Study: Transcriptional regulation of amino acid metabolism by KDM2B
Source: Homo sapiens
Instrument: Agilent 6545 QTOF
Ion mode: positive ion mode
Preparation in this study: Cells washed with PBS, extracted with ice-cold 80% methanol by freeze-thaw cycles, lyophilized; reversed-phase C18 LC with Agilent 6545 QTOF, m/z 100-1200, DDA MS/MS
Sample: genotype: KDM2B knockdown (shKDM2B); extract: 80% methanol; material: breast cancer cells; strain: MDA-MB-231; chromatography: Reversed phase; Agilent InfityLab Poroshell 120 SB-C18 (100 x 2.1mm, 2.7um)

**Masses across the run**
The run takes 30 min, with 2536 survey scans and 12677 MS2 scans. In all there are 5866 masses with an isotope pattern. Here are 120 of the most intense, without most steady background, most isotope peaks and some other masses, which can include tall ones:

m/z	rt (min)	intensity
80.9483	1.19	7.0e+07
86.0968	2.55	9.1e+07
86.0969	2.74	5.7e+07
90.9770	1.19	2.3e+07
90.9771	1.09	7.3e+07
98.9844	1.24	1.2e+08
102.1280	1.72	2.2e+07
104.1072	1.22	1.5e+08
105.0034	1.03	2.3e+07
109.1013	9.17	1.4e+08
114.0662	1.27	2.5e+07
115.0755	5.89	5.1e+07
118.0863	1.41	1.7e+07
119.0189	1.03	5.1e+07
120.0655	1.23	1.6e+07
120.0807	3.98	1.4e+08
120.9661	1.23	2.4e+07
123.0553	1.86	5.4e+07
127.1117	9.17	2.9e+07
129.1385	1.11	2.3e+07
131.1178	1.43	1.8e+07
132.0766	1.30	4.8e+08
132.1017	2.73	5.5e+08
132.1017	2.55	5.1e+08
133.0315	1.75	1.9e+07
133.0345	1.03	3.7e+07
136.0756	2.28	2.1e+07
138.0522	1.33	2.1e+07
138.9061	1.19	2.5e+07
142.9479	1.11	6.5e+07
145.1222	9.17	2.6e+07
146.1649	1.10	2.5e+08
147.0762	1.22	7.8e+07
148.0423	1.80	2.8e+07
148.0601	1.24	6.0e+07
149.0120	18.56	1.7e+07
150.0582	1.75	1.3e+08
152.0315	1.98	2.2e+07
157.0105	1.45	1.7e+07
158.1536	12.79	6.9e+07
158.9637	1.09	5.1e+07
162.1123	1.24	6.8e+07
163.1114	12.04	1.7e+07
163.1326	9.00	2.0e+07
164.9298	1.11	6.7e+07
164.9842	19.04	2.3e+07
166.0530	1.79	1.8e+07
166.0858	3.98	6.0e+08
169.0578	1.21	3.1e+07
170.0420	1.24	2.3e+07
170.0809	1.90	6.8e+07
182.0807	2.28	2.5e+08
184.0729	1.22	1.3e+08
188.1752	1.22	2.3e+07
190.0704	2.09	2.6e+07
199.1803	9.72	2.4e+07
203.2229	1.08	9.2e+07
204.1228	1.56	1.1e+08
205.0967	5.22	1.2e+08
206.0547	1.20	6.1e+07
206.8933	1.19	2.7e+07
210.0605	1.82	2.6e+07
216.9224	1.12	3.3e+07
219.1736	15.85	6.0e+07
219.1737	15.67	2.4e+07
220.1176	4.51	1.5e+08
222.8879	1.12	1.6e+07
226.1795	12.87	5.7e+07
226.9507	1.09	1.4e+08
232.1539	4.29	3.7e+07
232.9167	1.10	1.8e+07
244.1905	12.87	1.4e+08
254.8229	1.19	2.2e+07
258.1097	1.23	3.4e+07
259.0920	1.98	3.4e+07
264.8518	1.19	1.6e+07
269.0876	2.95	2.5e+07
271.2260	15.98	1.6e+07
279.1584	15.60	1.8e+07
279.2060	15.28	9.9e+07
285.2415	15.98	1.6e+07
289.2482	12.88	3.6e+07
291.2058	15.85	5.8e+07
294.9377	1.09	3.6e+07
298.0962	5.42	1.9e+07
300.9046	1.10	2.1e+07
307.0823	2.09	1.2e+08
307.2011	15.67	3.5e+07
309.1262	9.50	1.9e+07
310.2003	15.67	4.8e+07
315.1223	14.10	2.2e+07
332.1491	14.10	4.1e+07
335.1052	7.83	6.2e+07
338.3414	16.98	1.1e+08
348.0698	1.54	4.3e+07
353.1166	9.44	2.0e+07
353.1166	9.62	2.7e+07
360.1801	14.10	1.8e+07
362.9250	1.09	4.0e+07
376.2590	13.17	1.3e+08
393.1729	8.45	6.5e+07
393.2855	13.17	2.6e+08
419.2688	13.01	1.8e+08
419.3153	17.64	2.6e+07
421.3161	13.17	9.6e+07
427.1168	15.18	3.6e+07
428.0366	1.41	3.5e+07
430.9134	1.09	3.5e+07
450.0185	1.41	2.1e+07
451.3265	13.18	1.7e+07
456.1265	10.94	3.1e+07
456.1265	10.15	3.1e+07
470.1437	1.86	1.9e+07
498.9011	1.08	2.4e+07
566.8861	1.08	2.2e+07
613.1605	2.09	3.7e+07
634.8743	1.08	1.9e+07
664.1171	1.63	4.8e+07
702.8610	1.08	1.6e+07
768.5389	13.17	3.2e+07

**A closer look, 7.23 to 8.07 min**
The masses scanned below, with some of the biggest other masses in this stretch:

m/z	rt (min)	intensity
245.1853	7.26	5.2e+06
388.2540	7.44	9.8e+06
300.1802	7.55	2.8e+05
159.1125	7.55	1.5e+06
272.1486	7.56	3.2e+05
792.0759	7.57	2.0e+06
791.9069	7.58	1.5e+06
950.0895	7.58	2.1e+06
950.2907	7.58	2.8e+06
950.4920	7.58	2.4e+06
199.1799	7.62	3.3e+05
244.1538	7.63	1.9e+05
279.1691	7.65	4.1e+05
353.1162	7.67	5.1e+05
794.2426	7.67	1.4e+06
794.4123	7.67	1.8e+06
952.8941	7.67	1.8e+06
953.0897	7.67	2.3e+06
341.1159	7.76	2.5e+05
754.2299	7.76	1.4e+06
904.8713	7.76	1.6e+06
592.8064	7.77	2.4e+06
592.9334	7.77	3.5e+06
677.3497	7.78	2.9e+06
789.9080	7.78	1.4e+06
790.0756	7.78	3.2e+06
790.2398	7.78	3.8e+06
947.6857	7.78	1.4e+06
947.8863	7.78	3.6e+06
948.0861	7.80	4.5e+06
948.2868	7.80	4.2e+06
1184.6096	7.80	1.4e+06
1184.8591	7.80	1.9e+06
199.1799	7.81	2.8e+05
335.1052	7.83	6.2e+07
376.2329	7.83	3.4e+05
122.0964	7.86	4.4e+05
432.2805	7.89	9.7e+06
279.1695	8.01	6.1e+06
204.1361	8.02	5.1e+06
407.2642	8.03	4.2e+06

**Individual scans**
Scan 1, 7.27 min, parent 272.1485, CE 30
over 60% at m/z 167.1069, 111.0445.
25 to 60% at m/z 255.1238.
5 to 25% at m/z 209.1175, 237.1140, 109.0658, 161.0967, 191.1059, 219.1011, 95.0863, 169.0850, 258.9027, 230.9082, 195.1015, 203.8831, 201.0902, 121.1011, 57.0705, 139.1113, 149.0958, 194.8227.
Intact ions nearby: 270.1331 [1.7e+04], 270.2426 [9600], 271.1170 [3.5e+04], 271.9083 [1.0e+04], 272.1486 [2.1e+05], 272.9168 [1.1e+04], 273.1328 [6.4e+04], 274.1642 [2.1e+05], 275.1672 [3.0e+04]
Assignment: Likely formula C13H18O5 ([M+NH4]+, ion C13H22NO5+). (p = 0.94).
Annotated peaks: 57.0705 C4H9+; 95.0863 C7H11+; 109.0658 C7H9O+; 111.0445 C6H7O2+; 121.1011 C9H13+; 139.1113 C9H15O+; 149.0958 C10H13O+; 161.0967 C11H13O+; 167.1069 C10H15O2+; 195.1015 C11H15O3+; 209.1175 C12H17O3+; 237.1140 C13H17O4+; 255.1238 C13H19O5+

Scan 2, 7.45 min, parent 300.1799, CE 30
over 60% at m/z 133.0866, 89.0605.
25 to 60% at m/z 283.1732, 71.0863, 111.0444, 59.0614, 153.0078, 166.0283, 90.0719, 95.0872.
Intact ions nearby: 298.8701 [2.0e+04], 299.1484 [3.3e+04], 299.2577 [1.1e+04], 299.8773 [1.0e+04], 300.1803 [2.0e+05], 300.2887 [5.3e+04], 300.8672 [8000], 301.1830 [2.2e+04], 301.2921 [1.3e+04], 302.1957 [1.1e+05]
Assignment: Ion formula C15H26NO5+; adduct and structure open. (p = 0.97).
Annotated peaks: 71.0863 C5H11+; 89.0605 C4H9O2+; 111.0444 C6H7O2+; 133.0866 C6H13O3+

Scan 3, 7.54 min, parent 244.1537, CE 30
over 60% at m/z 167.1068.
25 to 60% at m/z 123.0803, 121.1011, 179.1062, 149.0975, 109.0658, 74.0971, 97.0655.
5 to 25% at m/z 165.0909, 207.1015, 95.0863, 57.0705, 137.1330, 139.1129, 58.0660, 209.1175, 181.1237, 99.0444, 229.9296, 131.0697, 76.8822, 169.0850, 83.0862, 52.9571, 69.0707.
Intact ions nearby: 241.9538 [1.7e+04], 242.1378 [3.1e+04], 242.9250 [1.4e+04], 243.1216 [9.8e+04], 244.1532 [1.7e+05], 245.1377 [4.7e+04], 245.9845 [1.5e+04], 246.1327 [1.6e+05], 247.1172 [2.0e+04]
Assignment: Ion formula C12H22NO4+; adduct and structure open. (p = 1.00).
Annotated peaks: 57.0705 C4H9+; 69.0707 C5H9+; 83.0862 C6H11+; 95.0863 C7H11+; 97.0655 C6H9O+; 99.0444 C5H7O2+; 109.0658 C7H9O+; 121.1011 C9H13+; 123.0803 C8H11O+; 137.1330 C10H17+; 139.1129 C9H15O+; 149.0975 C10H13O+; 165.0909 C10H13O2+; 167.1068 C10H15O2+; 181.1237 C11H17O2+; 209.1175 C12H17O3+

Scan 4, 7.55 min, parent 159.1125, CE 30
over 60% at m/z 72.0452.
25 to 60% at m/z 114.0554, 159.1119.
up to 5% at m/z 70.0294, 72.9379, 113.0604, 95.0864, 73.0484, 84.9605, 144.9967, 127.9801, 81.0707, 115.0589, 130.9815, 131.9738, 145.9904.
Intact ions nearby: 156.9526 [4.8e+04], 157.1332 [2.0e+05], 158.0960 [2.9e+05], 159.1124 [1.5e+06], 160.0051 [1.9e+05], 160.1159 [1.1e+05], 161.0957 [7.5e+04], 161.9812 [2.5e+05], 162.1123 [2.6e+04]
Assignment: Ion formula C7H15N2O2+; adduct and structure open. (p = 0.99).
Annotated peaks: 72.0452 C3H6NO+; 114.0554 C5H8NO2+; 159.1119 C7H15N2O2+ precursor

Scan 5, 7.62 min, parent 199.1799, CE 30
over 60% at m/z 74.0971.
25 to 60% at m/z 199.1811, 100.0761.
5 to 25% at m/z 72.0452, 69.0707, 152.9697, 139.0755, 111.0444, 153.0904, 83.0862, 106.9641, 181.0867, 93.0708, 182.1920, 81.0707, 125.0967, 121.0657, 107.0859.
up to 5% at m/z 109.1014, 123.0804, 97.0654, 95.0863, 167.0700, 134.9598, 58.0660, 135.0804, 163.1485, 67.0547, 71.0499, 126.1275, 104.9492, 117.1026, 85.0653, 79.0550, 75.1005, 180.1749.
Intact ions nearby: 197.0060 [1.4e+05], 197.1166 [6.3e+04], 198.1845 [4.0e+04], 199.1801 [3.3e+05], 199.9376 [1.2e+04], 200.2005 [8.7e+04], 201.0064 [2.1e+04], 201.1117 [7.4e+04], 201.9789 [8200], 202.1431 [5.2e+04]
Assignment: Likely formula C11H22N2O ([M+H]+, ion C11H23N2O+). (p = 0.91).
Annotated peaks: 58.0660 C3H8N+; 69.0707 C5H9+; 72.0452 C3H6NO+; 74.0971 C4H12N+; 81.0707 C6H9+; 83.0862 C6H11+; 93.0708 C7H9+; 95.0863 C7H11+; 97.0654 C6H9O+; 100.0761 C5H10NO+; 107.0859 C8H11+; 109.1014 C8H13+; 125.0967 C8H13O+; 199.1811 C11H23N2O+ precursor
Candidates for C11H22N2O [M+H]+, with the chance of each: 3-cyclohexyl-1,1-diethylurea, CCN(CC)C(=O)NC1CCCCC1: 0.16; none of these: 0.84

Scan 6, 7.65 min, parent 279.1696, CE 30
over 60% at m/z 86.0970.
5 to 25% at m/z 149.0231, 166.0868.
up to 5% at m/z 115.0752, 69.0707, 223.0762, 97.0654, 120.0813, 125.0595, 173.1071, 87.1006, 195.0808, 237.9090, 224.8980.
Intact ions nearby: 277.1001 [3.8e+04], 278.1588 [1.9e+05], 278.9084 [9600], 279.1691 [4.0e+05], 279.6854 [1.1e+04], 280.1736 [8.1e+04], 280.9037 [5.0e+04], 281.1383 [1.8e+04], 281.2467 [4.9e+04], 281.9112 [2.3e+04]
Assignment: Likely formula C15H22N2O3 ([M+H]+, ion C15H23N2O3+). (p = 0.99). Class: Carboxylic acids and derivatives.
Annotated peaks: 86.0970 C5H12N+; 149.0231 C8H5O3+; 166.0868 C9H12NO2+
Candidates for C15H22N2O3 [M+H]+, with the chance of each: H-Ile-Phe, CCC(C)C(N)C(=O)NC(Cc1ccccc1)C(=O)O: 0.17; H-Leu-Phe-OH, CC(C)CC(N)C(=O)NC(Cc1ccccc1)C(=O)O: 0.06; none of these: 0.77

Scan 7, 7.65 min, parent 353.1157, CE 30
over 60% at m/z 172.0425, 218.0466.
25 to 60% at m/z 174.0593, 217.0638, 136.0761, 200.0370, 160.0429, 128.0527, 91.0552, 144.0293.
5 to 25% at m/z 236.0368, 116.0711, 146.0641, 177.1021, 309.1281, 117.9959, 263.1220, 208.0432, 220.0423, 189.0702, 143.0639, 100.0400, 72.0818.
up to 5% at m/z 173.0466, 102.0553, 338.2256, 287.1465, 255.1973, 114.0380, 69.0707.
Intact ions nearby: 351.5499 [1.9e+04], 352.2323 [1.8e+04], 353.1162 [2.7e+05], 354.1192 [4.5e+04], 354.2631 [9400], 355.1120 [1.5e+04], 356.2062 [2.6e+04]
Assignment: Likely formula C16H20N2O5S ([M+H]+, ion C16H21N2O5S+). (p = 0.96). Class: Carboxylic acids and derivatives.
Annotated peaks: 72.0818 C4H10N+; 91.0552 C7H7+; 100.0400 C4H6NO2+; 102.0553 C4H8NO2+; 116.0711 C5H10NO2+; 117.9959 C3H4NO2S+; 128.0527 C6H10NS+; 136.0761 C8H10NO+; 143.0639 C6H11N2S+; 144.0293 C5H6NO4+; 146.0641 C6H12NOS+; 160.0429 C6H10NO2S+; 172.0425 C7H10NO2S+; 174.0593 C7H12NO2S+; 177.1021 C10H13N2O+; 208.0432 C10H10NO2S+; 263.1220 C14H19N2OS+; 309.1281 C15H21N2O3S+
Candidates for C16H20N2O5S [M+H]+, with the chance of each: Benzylpenicilloic acid, CC1(C)SC(C(NC(=O)Cc2ccccc2)C(=O)O)NC1C(=O)O: 0.43; CC1(C)C(C(=O)O)N2C(=O)C(NC(=O)Cc3ccccc3)C2[SH]1O: 0.10; CC(C)(S)C(NC=C(NC(=O)Cc1ccccc1)C(=O)O)C(=O)O: 0.03; none of these: 0.44

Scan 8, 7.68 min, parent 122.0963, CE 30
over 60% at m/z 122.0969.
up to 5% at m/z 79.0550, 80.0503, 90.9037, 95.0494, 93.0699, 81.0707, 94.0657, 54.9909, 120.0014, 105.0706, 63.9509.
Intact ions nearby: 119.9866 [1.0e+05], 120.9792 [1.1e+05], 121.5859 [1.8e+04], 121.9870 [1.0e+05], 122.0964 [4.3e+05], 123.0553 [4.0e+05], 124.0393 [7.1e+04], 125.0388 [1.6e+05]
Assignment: Ion formula C8H12N+; adduct and structure open. (p = 0.95).
Annotated peaks: 79.0550 C6H7+; 80.0503 C5H6N+; 81.0707 C6H9+; 93.0699 C7H9+; 94.0657 C6H8N+; 105.0706 C8H9+; 122.0969 C8H12N+ precursor

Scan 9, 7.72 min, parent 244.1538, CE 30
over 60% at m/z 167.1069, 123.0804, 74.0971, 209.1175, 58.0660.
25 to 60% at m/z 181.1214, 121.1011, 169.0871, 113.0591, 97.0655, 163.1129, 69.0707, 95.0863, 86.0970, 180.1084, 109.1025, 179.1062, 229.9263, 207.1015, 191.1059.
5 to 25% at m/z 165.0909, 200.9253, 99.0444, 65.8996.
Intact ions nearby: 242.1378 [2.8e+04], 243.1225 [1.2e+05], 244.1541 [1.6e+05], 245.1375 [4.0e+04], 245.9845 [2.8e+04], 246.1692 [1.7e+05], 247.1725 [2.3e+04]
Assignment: Ion formula C12H22NO4+; adduct and structure open. (p = 1.00).
Annotated peaks: 69.0707 C5H9+; 95.0863 C7H11+; 97.0655 C6H9O+; 99.0444 C5H7O2+; 109.1025 C8H13+; 113.0591 C6H9O2+; 121.1011 C9H13+; 123.0804 C8H11O+; 163.1129 C11H15O+; 165.0909 C10H13O2+; 167.1069 C10H15O2+; 169.0871 C9H13O3+; 209.1175 C12H17O3+

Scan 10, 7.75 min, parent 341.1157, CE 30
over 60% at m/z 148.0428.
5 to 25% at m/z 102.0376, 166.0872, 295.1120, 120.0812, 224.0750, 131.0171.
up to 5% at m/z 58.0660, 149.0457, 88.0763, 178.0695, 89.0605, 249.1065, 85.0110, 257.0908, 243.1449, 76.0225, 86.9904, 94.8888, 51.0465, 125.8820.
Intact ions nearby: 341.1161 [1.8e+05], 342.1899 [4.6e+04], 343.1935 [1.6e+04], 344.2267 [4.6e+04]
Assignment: Likely formula C15H20N2O5S ([M+H]+, ion C15H21N2O5S+). (p = 1.00). Class: Carboxylic acids and derivatives.
Annotated peaks: 102.0376 C4H8NS+; 120.0812 C8H10N+; 131.0171 C5H7O2S+; 148.0428 C5H10NO2S+; 166.0872 C9H12NO2+; 224.0750 C11H14NO2S+; 295.1120 C14H19N2O3S+
Candidates for C15H20N2O5S [M+H]+, with the chance of each: CC(NC(CS)C(=O)O)C(=O)NC(Cc1ccccc1)C(=O)O (in silico): 0.07; CC(NC(CS)C(=O)NC(Cc1ccccc1)C(=O)O)C(=O)O (in silico): 0.06; none of these: 0.87

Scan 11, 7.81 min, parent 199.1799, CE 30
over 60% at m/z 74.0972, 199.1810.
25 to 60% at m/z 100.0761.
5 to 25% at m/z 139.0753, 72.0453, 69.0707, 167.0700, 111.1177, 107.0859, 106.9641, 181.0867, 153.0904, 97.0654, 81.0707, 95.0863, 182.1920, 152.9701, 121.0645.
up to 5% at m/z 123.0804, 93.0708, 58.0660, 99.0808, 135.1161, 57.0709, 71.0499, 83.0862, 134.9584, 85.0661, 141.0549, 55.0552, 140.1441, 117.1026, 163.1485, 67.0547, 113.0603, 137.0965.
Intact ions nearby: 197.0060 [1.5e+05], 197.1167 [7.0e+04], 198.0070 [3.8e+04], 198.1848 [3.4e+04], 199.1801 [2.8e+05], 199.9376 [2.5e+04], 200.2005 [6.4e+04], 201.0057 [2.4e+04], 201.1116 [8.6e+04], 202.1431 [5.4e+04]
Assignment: Likely formula C11H22N2O ([M+H]+, ion C11H23N2O+). (p = 0.92). Class: Organic carbonic acids and derivatives.
Annotated peaks: 58.0660 C3H8N+; 69.0707 C5H9+; 72.0453 C3H6NO+; 74.0972 C4H12N+; 81.0707 C6H9+; 93.0708 C7H9+; 95.0863 C7H11+; 97.0654 C6H9O+; 100.0761 C5H10NO+; 107.0859 C8H11+; 111.1177 C8H15+; 199.1810 C11H23N2O+ precursor
Candidates for C11H22N2O [M+H]+, with the chance of each: 3-cyclohexyl-1,1-diethylurea, CCN(CC)C(=O)NC1CCCCC1: 0.16; none of these: 0.84

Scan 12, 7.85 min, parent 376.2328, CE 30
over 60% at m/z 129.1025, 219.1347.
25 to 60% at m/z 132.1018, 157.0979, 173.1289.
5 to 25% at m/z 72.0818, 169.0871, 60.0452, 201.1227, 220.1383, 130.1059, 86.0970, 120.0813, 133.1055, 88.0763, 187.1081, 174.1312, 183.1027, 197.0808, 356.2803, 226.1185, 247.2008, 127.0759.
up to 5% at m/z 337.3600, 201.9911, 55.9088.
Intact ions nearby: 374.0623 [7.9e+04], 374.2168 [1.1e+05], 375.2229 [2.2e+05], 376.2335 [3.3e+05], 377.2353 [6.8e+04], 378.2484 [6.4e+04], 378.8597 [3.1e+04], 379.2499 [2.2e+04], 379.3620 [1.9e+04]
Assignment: By mass alone: 173.1289 C8H17N2O2+, 169.0871 C9H13O3+, 157.0979 C7H13N2O2+, 129.1025 C6H13N2O+, 127.0759 C7H11O2+, 120.0813 C8H10N+, 88.0763 C4H10NO+, 86.0970 C5H12N+, 60.0452 C2H6NO+.

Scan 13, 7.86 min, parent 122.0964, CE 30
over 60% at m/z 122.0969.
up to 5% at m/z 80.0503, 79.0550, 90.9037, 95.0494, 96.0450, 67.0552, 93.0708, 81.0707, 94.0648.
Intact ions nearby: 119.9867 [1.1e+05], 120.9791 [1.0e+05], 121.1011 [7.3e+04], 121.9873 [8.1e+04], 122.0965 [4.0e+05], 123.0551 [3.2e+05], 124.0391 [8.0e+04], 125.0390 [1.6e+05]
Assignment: Ion formula C8H12N+; adduct and structure open. (p = 0.95).
Annotated peaks: 67.0552 C5H7+; 79.0550 C6H7+; 80.0503 C5H6N+; 81.0707 C6H9+; 93.0708 C7H9+; 94.0648 C6H8N+; 122.0969 C8H12N+ precursor

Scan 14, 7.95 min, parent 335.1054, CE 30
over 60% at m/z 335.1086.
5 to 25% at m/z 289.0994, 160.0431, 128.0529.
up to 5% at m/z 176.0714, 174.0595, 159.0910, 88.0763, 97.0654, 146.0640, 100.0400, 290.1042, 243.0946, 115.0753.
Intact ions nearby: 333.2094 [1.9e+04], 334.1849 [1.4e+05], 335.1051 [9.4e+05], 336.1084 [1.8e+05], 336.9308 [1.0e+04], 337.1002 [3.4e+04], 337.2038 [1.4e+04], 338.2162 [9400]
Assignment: Putatively Penicillin G (C16H18N2O4S, [M+H]+): CC1(C)SC2C(NC(=O)Cc3ccccc3)C(=O)N2C1C(=O)O. Belongs to Carboxylic acids and derivatives.
Annotated peaks: 100.0400 C4H6NO2+; 128.0529 C6H10NS+; 146.0640 C6H12NOS+; 160.0431 C6H10NO2S+; 174.0595 C7H12NO2S+; 176.0714 C10H10NO2+; 335.1086 C16H19N2O4S+ precursor

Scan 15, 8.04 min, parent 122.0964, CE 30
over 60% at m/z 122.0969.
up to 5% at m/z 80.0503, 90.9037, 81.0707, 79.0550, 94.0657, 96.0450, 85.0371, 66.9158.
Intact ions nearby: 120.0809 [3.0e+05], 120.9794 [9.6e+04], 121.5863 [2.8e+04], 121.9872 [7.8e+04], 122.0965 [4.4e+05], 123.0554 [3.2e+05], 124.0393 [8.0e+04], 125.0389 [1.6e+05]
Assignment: Ion formula C8H12N+; adduct and structure open. (p = 0.95).
Annotated peaks: 79.0550 C6H7+; 80.0503 C5H6N+; 81.0707 C6H9+; 94.0657 C6H8N+; 122.0969 C8H12N+ precursor

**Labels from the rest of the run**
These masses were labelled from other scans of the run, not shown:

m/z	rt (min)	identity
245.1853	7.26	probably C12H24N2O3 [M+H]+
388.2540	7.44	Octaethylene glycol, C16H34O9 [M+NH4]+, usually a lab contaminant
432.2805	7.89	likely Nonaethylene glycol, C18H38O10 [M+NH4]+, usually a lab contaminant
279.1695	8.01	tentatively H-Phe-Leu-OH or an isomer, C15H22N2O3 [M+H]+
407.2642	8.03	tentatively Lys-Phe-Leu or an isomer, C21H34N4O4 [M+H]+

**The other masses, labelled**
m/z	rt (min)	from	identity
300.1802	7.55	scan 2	C15H26NO5+
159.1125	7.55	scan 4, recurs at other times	C7H15N2O2+ (perhaps background, or a peak's tail)
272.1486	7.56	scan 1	probably C13H18O5 [M+NH4]+
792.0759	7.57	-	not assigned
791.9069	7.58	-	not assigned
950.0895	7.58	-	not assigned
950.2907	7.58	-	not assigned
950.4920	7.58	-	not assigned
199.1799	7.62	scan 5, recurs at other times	probably C11H22N2O [M+H]+ (perhaps background, or a peak's tail)
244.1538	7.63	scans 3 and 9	C12H22NO4+
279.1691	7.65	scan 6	probably C15H22N2O3 [M+H]+
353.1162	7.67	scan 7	probably C16H20N2O5S [M+H]+
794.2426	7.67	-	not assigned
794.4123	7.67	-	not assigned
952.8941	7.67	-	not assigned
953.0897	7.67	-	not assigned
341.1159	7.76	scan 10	probably C15H20N2O5S [M+H]+
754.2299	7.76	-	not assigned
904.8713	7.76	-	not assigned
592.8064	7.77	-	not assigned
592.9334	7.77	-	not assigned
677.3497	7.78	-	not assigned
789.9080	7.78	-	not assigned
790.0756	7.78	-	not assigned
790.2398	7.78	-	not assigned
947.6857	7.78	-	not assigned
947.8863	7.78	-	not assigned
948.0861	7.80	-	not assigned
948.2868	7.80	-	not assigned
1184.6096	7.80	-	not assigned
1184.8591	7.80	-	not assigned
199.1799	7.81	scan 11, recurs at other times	probably C11H22N2O [M+H]+ (perhaps background, or a peak's tail)
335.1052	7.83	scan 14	putatively Penicillin G, C16H18N2O4S [M+H]+
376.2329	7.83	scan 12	not assigned
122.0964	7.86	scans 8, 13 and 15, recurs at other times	C8H12N+ (perhaps background, or a peak's tail)
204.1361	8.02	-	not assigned